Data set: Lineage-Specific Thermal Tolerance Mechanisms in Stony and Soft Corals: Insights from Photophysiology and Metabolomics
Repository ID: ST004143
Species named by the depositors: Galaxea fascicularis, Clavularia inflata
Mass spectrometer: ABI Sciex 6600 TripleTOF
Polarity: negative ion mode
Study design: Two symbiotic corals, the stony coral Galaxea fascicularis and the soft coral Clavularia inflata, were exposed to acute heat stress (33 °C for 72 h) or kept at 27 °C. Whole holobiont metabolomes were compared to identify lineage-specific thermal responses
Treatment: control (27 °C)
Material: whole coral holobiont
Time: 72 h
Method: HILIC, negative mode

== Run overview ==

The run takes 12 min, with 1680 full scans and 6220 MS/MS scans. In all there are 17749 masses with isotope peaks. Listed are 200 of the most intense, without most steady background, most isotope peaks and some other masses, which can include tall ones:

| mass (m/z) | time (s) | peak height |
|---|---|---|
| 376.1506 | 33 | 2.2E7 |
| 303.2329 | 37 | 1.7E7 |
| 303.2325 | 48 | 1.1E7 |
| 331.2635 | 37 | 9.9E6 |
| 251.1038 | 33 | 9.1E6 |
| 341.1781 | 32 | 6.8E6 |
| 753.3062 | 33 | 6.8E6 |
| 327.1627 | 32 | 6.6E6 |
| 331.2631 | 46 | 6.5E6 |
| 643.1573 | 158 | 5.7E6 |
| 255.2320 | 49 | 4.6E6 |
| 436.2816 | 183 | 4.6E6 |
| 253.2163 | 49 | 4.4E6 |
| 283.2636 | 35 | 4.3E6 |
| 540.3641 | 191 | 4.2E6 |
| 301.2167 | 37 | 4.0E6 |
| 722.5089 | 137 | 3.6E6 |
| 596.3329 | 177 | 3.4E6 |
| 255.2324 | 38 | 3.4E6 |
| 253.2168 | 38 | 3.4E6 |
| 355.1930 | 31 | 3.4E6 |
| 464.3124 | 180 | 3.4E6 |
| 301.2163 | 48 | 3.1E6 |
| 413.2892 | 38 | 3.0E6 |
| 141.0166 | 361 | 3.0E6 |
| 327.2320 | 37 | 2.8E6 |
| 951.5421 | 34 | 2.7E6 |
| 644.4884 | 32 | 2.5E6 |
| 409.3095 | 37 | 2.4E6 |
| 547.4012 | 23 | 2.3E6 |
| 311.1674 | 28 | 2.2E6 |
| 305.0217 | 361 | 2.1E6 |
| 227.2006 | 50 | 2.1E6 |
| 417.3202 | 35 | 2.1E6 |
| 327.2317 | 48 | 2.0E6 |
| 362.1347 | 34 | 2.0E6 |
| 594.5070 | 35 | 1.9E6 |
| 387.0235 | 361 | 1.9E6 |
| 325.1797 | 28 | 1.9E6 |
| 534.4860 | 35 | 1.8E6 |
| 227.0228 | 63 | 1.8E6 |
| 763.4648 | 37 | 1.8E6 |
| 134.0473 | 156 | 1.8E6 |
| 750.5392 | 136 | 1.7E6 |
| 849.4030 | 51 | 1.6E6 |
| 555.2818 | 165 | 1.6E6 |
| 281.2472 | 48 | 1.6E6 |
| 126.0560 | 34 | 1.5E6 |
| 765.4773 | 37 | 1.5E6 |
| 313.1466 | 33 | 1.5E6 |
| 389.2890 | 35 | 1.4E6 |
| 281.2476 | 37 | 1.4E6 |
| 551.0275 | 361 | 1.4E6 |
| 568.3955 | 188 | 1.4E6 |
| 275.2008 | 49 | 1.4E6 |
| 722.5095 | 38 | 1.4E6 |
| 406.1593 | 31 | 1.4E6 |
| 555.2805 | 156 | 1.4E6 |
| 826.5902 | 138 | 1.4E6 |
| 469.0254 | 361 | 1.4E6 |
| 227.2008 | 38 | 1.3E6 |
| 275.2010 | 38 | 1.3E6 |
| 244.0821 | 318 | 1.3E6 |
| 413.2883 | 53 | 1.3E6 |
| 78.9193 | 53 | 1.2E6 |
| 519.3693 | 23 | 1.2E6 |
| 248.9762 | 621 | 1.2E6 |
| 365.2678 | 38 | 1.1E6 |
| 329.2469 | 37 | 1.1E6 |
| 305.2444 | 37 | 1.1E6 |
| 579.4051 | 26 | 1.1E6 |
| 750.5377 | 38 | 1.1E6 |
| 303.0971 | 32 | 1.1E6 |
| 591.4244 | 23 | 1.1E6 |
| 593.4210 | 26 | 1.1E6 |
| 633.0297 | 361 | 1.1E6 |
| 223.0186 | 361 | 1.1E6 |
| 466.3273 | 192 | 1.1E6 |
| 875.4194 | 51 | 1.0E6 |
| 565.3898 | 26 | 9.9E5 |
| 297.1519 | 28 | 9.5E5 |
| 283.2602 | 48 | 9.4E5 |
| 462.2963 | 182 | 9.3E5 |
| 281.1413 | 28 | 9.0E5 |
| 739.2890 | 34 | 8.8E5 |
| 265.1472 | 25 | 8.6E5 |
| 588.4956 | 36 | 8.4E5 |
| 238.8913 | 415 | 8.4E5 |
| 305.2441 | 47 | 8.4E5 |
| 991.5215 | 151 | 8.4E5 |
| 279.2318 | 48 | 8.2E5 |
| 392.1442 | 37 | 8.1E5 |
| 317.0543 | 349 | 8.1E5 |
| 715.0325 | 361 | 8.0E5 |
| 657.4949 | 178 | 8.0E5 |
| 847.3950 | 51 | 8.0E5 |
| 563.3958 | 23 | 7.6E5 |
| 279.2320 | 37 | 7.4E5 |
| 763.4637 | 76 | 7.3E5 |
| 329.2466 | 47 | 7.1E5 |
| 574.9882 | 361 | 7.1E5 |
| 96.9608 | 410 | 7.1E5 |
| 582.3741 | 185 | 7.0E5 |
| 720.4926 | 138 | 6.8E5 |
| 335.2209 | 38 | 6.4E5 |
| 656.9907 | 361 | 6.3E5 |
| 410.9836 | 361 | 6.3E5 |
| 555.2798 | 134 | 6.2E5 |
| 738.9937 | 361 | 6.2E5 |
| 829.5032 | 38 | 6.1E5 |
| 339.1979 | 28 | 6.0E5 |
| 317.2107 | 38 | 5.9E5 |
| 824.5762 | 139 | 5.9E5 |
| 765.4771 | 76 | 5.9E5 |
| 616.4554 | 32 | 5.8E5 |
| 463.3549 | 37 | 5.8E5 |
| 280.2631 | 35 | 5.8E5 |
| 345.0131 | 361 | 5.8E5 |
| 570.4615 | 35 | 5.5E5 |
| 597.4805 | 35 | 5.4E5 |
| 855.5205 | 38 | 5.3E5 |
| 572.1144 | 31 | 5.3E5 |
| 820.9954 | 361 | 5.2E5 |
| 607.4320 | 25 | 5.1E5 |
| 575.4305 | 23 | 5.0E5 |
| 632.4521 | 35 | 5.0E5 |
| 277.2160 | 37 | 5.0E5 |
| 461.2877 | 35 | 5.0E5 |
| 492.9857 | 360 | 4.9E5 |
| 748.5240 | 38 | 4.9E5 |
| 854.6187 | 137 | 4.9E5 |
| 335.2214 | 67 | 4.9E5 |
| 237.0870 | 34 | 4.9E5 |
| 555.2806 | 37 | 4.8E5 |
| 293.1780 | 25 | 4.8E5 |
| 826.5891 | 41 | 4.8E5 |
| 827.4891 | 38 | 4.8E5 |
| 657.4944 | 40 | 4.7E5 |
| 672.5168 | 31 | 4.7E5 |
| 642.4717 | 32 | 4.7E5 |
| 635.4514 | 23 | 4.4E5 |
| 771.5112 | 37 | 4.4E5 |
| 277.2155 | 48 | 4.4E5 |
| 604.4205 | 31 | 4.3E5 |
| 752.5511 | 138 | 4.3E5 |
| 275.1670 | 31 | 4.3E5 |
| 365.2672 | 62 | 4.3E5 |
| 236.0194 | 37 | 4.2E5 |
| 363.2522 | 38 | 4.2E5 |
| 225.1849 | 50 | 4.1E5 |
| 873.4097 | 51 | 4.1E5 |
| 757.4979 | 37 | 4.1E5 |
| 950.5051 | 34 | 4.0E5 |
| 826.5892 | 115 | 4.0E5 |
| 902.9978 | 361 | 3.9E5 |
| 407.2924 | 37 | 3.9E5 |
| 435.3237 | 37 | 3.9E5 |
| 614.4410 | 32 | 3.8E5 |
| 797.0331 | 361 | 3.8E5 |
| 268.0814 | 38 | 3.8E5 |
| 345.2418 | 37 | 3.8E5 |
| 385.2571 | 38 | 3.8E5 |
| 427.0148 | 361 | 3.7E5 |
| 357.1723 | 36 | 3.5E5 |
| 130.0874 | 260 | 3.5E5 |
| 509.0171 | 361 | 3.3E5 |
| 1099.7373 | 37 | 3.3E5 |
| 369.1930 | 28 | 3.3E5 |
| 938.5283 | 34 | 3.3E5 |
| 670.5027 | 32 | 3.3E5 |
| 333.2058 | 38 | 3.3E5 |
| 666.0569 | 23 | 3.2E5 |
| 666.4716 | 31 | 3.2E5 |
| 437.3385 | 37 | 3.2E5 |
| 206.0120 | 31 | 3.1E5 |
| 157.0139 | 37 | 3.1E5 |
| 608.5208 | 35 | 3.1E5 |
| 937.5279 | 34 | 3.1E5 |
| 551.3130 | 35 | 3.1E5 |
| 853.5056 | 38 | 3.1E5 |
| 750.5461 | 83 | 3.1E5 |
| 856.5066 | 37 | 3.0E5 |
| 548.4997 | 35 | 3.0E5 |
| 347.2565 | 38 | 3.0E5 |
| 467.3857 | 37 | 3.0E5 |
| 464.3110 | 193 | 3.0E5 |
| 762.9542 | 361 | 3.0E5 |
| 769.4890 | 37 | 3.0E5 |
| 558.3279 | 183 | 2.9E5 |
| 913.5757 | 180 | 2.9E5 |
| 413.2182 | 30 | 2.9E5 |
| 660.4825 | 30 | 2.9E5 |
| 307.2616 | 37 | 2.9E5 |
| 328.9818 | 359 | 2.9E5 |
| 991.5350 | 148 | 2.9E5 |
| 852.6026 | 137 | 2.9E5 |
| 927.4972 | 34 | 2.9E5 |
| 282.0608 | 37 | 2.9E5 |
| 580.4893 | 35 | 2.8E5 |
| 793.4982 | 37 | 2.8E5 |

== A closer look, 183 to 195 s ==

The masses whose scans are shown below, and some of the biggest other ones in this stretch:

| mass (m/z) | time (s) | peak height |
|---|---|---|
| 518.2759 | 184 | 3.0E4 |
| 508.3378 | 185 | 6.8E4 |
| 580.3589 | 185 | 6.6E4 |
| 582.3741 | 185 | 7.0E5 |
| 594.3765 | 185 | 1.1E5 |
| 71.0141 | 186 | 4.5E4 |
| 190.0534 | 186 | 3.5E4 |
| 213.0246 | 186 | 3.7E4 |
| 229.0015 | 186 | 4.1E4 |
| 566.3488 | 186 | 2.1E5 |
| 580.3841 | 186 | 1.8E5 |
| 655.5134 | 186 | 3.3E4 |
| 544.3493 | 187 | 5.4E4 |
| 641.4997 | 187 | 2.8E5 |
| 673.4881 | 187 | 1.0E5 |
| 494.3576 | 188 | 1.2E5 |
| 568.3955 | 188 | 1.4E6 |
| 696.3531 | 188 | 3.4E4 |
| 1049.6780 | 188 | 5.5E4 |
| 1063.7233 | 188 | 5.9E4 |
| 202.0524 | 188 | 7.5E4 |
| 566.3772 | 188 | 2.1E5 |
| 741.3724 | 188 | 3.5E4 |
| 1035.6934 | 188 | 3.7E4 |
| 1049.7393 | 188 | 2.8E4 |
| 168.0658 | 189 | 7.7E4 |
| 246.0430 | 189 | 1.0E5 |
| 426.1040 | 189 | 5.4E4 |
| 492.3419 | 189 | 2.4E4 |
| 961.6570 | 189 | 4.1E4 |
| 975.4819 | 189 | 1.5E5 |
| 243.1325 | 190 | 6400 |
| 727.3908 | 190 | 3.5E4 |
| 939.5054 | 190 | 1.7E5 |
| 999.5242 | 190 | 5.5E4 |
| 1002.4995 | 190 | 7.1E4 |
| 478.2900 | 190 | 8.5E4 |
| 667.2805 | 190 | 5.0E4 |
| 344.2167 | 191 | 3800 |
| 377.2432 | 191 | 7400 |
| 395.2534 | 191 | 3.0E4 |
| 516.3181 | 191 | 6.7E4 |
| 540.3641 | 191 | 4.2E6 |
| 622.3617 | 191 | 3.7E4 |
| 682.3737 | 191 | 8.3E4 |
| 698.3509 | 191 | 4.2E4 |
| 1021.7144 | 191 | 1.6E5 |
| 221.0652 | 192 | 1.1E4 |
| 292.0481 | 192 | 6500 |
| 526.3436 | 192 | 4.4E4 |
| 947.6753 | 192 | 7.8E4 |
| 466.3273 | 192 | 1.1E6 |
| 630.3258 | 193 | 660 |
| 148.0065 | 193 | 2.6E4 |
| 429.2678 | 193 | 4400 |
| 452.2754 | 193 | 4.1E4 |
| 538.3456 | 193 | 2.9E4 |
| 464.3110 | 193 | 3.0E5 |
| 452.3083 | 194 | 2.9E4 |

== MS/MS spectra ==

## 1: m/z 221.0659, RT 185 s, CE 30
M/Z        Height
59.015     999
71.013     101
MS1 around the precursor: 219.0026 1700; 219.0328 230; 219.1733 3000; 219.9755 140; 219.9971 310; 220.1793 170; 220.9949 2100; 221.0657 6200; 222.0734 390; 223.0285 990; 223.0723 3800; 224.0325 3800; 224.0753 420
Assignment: Ion formula probably C8H13O7-. Estimated probability 0.61.
Candidates for C8H14O7 [M-H]-, with the chance of each: 0.10 CC(=O)OCC(O)C1OC(O)C(O)C1O; 0.10 CC(=O)OCC1OC(O)C(O)C(O)C1O; 0.04 [(2S,3R,5S,6R)-2,3,4,5,6-pentahydroxycyclohexyl] acetate, CC(=O)OC1C(O)C(O)C(O)C(O)C1O; 0.03 CC(=O)OC1OC(C(O)CO)C(O)C1O; 0.73 not listed
Peak formulas, by exact mass: 71.013: C3H3O2- (C5H10O5 lost); 59.015: C2H3O2- (C6H10O5 lost)

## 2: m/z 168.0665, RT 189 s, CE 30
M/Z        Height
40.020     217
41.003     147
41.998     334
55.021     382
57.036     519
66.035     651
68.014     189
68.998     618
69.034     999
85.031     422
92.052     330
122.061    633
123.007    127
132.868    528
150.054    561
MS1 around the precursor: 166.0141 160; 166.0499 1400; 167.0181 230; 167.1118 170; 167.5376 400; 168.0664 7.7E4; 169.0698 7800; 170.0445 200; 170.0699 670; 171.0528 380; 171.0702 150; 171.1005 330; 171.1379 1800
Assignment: Ion formula probably C8H10NO3-. Estimated probability 0.81.
Peak formulas, by exact mass: 150.054: C8H8NO2- (H2O lost); 122.061: C7H8NO- (CH2O2 lost); 85.031: C4H5O2- (C4H5NO lost); 69.034: C4H5O- (C4H5NO2 lost); 68.998: C3HO2- (C5H9NO lost); 68.014: C3H2NO- (C5H8O2 lost); 66.035: C4H4N- (C4H6O3 lost); 57.036: C3H5O- (C5H5NO2 lost); 55.021: C3H3O- (C5H7NO2 lost); 41.998: CNO- (C7H10O2 lost); 41.003: C2HO- (C6H9NO2 lost); 40.020: C2H2N- (C6H8O3 lost)

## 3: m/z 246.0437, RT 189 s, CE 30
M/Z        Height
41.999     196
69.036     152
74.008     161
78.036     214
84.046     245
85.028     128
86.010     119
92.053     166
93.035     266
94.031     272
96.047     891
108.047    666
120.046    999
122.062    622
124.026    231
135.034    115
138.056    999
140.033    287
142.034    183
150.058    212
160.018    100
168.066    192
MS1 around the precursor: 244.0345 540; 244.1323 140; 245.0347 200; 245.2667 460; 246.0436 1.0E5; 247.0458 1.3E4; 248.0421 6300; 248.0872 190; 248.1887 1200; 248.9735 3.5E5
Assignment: C9H12NO5S-; most likely C9H13NO5S as [M-H]-. No structure assigned. Estimated probability 0.99.
Peak formulas, by exact mass: 168.066: C8H10NO3- (CH2O2S lost); 142.034: C6H8NOS- (C3H4O4 lost); 140.033: C6H6NO3- (C3H6O2S lost); 138.056: C7H8NO2- (C2H4O3S lost); 124.026: C2H6NO5- (C7H6S lost); 122.062: C7H8NO- (C2H4O4S lost); 120.046: C7H6NO- (C2H6O4S lost); 108.047: C6H6NO- (C3H6O4S lost); 96.047: C5H6NO- (C4H6O4S lost); 93.035: C6H5O- (C3H7NO4S lost); 85.028: C4H5O2- (C5H7NO3S lost); 84.046: C4H6NO- (C5H6O4S lost); 74.008: C2H4NS- (C7H8O5 lost); 69.036: C4H5O- (C5H7NO4S lost); 41.999: CNO-

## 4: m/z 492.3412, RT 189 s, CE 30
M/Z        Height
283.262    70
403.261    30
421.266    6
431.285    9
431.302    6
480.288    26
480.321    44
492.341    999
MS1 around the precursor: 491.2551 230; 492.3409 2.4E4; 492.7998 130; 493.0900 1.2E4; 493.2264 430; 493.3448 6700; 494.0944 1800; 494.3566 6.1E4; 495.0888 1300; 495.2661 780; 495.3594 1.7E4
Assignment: Ion formula probably C25H51NO6P-. A better scan would help confirm this. Estimated probability 0.81.
Peak formulas, by exact mass: 492.341: C25H51NO6P- (precursor); 403.261: C21H40O5P- (C4H11NO lost); 283.262: C18H35O2-

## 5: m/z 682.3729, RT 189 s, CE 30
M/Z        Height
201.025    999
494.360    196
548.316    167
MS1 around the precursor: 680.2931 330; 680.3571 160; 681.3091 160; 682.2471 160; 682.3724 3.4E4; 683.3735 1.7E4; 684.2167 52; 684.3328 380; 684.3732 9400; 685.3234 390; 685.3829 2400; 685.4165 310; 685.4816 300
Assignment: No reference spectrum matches. Candidate ion formulas, none certain: C35H56NO12-, score 0.16.

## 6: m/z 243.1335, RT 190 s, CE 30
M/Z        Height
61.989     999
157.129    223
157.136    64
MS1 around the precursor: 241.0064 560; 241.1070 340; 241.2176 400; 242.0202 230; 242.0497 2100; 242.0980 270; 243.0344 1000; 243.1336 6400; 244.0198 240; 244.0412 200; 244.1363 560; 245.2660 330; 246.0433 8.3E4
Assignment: Ion formula probably C11H19N2O4-. Estimated probability 0.57.

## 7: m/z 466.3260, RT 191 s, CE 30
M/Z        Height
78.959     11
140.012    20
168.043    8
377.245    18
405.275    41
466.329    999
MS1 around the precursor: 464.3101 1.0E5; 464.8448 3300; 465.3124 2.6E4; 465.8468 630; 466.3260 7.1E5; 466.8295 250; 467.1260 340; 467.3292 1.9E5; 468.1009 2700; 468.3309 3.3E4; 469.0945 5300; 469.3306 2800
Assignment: Tentatively the lipid LPE O-18:0 (C23H50NO6P, [M-H]-). Estimated probability 0.58.
Peak formulas, by exact mass: 466.329: C23H49NO6P- (precursor); 405.275: C21H42O5P- (C2H7NO lost); 377.245: C19H38O5P- (C4H11NO lost); 140.012: C2H7NO4P-; 78.959: O3P-

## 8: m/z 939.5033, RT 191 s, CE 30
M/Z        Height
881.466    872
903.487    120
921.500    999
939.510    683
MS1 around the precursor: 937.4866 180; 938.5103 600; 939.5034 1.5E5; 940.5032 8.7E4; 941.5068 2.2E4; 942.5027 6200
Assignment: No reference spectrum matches. Formula: undetermined. Precursor loses H2O to 921.500, 2 H2O to 903.487.

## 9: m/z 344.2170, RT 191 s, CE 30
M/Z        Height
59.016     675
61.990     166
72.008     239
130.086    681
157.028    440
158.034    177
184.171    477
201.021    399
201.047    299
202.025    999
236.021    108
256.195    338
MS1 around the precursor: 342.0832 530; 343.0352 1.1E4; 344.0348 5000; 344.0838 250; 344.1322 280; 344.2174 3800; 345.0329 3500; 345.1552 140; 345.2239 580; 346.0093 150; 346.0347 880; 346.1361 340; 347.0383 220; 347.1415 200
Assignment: Ion formula C16H30N3O5-; adduct and structure open. A better scan would help confirm this. Some main peaks are unassigned, so the spectrum may be mixed. The spectrum may be mixed.

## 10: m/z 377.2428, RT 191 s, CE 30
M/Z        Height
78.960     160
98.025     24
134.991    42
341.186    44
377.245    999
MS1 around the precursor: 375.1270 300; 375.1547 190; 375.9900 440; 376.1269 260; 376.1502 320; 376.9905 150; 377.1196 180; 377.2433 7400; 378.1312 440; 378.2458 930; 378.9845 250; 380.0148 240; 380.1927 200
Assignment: Elutes with scan 7, whose fragments include this mass, so it may be a piece broken off in the ion source. Going by this scan only: Ion formula probably C19H38O5P-. Another ion of the same compound would help confirm this. Estimated probability 0.65.
Peak formulas, by exact mass: 377.245: C19H38O5P- (precursor); 78.960: O3P-

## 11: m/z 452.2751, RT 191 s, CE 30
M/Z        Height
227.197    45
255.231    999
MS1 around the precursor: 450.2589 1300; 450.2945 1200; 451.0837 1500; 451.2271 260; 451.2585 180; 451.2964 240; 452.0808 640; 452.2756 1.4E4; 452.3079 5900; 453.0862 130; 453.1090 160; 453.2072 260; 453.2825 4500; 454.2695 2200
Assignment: Likely the lipid LPE 16:0 (C21H44NO7P, [M-H]-). Estimated probability 0.76.
Peak formulas, by exact mass: 255.231: C16H31O2- (C5H12NO5P lost)

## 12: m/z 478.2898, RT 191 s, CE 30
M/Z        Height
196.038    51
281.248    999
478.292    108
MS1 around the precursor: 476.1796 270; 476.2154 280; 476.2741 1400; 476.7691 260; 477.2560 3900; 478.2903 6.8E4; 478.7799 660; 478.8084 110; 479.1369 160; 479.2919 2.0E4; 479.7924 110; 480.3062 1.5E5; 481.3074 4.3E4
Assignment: Tentatively the lipid LPE 18:1 (C23H46NO7P, [M-H]-). Estimated probability 0.56.
Peak formulas, by exact mass: 478.292: C23H45NO7P- (precursor); 281.248: C18H33O2- (C5H12NO5P lost)

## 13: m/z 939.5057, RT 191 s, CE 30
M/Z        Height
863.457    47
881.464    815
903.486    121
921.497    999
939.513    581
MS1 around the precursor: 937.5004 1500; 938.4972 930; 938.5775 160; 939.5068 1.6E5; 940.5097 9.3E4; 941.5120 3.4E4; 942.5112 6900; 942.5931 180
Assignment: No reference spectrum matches. Formula: undetermined. Precursor loses H2O to 921.497, 2 H2O to 903.486.

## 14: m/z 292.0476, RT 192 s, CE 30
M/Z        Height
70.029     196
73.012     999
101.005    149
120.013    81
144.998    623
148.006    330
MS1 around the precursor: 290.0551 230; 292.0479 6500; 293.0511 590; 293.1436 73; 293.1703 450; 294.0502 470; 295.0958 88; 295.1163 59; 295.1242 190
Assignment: Ion formula C10H14NO7S-; adduct and structure open. Another ion of the same compound would help confirm this. Estimated probability 0.92.
Peak formulas, by exact mass: 148.006: C4H6NO3S- (C6H8O4 lost); 120.013: C3H6NO2S- (C7H8O5 lost); 101.005: C4H5OS- (C6H9NO6 lost); 73.012: C3H5S-; 70.029: C3H4NO-

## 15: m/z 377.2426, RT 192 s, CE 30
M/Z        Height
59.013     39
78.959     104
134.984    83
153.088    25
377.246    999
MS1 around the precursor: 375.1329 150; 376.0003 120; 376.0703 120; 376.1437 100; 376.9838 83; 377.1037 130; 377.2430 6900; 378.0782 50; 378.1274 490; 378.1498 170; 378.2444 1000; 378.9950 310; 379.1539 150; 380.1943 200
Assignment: Comes out with scan 7, which has this ion among its fragments, so it may be a piece formed before the scan. Without that clue: Ion formula probably C19H38O5P-. Another ion of the same compound would help confirm this. Estimated probability 0.55.
Peak formulas, by exact mass: 377.246: C19H38O5P- (precursor); 134.984: C3H4O4P-; 78.959: O3P-; 59.013: C2H3O2-

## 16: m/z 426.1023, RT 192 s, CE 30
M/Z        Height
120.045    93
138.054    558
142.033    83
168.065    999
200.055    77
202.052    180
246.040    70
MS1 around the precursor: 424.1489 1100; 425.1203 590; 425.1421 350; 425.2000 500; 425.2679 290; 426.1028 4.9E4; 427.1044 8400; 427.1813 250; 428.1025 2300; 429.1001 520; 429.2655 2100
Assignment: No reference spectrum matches. Candidate ion formulas, none certain: C15H24NO11S-, score 0.13.

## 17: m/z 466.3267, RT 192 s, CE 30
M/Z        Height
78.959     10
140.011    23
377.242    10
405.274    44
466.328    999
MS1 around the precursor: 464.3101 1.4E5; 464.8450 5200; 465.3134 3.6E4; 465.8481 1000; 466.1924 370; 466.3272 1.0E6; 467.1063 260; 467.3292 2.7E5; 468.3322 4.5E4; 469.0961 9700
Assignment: Tentatively the lipid LPE O-18:0 (C23H50NO6P, [M-H]-). Estimated probability 0.58.
Peak formulas, by exact mass: 466.328: C23H49NO6P- (precursor); 405.274: C21H42O5P- (C2H7NO lost); 377.242: C19H38O5P- (C4H11NO lost); 140.011: C2H7NO4P-; 78.959: O3P-

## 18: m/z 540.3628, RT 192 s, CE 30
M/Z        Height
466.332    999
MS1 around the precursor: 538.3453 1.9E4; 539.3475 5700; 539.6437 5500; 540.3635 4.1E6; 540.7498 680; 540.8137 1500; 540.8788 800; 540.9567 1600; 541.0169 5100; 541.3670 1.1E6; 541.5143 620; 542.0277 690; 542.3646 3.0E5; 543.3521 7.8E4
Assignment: Tentatively the lipid LPC O-16:0 (C24H52NO6P, [M+CH3COO]-). Estimated probability 0.57.

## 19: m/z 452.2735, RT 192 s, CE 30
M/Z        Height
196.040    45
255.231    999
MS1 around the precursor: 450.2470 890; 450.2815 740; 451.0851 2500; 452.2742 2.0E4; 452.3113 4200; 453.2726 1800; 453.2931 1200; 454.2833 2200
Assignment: lysophosphatidylethanolamine; LPE 16:0; C21H44NO7P; [M-H]-.
Peak formulas, by exact mass: 255.231: C16H31O2- (C5H12NO5P lost)

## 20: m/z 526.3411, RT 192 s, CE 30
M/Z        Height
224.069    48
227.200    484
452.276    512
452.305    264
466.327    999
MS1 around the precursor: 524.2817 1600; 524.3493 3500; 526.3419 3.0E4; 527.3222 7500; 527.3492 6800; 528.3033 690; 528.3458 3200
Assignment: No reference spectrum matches. Candidate ion formulas, none certain: C34H44N3O2-, score 0.17.

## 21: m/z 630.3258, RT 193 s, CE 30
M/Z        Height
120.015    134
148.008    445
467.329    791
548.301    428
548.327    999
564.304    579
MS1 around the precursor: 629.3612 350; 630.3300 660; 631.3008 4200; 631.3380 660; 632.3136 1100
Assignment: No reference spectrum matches. Candidate ion formulas, none certain: C27H53NO13P-, score 0.11.

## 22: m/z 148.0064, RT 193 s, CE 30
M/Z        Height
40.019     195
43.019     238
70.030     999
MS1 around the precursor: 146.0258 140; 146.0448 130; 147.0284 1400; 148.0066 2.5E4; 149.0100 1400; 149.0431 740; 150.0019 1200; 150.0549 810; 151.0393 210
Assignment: C4H6NO3S-; most likely C4H7NO3S as [M-H]-. No structure assigned. Estimated probability 0.88.
Peak formulas, by exact mass: 70.030: C3H4NO- (CH2O2S lost); 43.019: C2H3O- (C2H3NO2S lost); 40.019: C2H2N- (C2H4O3S lost)

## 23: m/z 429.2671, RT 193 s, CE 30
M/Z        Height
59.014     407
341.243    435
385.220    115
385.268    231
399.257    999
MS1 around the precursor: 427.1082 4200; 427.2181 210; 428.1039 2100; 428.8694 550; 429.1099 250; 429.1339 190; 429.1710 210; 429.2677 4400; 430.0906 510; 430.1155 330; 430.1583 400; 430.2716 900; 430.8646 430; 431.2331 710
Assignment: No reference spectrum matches. Candidate ion formulas, none certain: C20H37N4O6-, score 0.10. Precursor loses CH2O to 399.257. Small ions: 59.014 C2H3O2-.

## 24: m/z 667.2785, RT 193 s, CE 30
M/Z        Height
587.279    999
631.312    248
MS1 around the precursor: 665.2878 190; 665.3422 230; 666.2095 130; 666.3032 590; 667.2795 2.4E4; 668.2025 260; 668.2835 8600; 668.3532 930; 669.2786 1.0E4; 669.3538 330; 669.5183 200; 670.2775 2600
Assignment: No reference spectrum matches. Candidate ion formulas, none certain: C41H44ClO6-, score 0.14.

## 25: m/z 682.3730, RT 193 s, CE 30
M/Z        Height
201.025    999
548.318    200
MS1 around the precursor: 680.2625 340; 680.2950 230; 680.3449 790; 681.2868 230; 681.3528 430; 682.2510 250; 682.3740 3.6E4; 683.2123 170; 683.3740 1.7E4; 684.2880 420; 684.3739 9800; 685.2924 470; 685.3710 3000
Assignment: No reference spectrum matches. Candidate ion formulas, none certain: C35H56NO12-, score 0.12.

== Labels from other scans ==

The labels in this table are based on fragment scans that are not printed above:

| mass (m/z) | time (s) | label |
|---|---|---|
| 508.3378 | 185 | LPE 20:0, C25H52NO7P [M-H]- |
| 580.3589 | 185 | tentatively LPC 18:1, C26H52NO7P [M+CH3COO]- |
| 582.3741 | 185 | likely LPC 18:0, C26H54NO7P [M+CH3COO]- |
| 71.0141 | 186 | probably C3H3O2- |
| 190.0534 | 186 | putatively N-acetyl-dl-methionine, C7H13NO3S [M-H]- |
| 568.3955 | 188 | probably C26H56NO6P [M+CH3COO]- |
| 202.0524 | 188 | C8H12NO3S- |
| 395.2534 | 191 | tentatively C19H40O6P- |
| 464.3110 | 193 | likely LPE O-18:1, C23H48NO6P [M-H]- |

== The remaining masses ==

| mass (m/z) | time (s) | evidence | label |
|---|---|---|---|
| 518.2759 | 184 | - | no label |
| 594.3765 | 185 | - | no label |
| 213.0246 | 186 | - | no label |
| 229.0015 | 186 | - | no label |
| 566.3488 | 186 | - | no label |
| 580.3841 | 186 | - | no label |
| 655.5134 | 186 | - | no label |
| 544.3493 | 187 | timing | probably [M+Cl]- of the molecule that gives 568.3955 (C26H56NO6P) |
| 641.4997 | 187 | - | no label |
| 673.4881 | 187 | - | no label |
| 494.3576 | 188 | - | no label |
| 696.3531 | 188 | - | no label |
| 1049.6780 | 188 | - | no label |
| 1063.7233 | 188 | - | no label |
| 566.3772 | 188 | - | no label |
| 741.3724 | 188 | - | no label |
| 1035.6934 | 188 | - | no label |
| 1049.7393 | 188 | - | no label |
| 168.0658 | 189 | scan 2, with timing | C8H10NO3-, probably an in-source fragment of the molecule that gives 246.0430 (C9H13NO5S) |
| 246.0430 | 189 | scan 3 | probably C9H13NO5S [M-H]- |
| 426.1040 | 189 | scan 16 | no label |
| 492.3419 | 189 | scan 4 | tentatively C25H51NO6P- |
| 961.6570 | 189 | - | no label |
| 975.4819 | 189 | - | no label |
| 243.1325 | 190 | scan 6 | tentatively C11H19N2O4- |
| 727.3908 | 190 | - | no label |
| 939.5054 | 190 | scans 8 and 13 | no label |
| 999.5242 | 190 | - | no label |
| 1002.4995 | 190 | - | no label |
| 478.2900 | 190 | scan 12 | tentatively LPE 18:1, C23H46NO7P [M-H]- |
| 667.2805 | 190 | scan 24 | no label |
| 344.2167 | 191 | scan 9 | probably C16H30N3O5- (the spectrum may be mixed) |
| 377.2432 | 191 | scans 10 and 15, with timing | C19H38O5P-, probably an in-source fragment of the molecule that gives 466.3273 (tentatively LPE O-18:0) |
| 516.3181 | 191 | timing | probably [M+Cl]- of the molecule that gives 540.3641 (tentatively LPC O-16:0) |
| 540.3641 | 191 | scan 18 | tentatively LPC O-16:0, C24H52NO6P [M+CH3COO]- |
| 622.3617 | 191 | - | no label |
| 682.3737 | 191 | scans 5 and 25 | no label |
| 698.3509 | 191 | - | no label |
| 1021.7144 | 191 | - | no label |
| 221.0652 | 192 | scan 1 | tentatively C8H13O7- |
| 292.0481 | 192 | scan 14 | probably C10H14NO7S- |
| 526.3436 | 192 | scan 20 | no label |
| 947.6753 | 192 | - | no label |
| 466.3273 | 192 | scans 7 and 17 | tentatively LPE O-18:0, C23H50NO6P [M-H]- |
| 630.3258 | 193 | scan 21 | no label |
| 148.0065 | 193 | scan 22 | probably C4H7NO3S [M-H]- |
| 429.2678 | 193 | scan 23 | no label |
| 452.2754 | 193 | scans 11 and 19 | likely LPE 16:0, C21H44NO7P [M-H]- |
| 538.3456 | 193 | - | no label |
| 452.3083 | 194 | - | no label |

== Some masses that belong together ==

- At 188 s, 2 masses probably come from one molecule, C26H56NO6P: 568.3955 [M+CH3COO]- and 544.3493 [M+Cl]-.
- At 189 s, 2 masses probably come from one molecule, C9H13NO5S: 246.0430 [M-H]- and 168.0658 fragment.
- At 191 s, 2 masses probably come from one molecule, tentatively LPC O-16:0 (C24H52NO6P): 540.3641 [M+CH3COO]- and 516.3181 [M+Cl]-.
- At 192 s, 2 masses probably come from one molecule, tentatively LPE O-18:0 (C23H50NO6P): 466.3273 [M-H]- and 377.2432 fragment.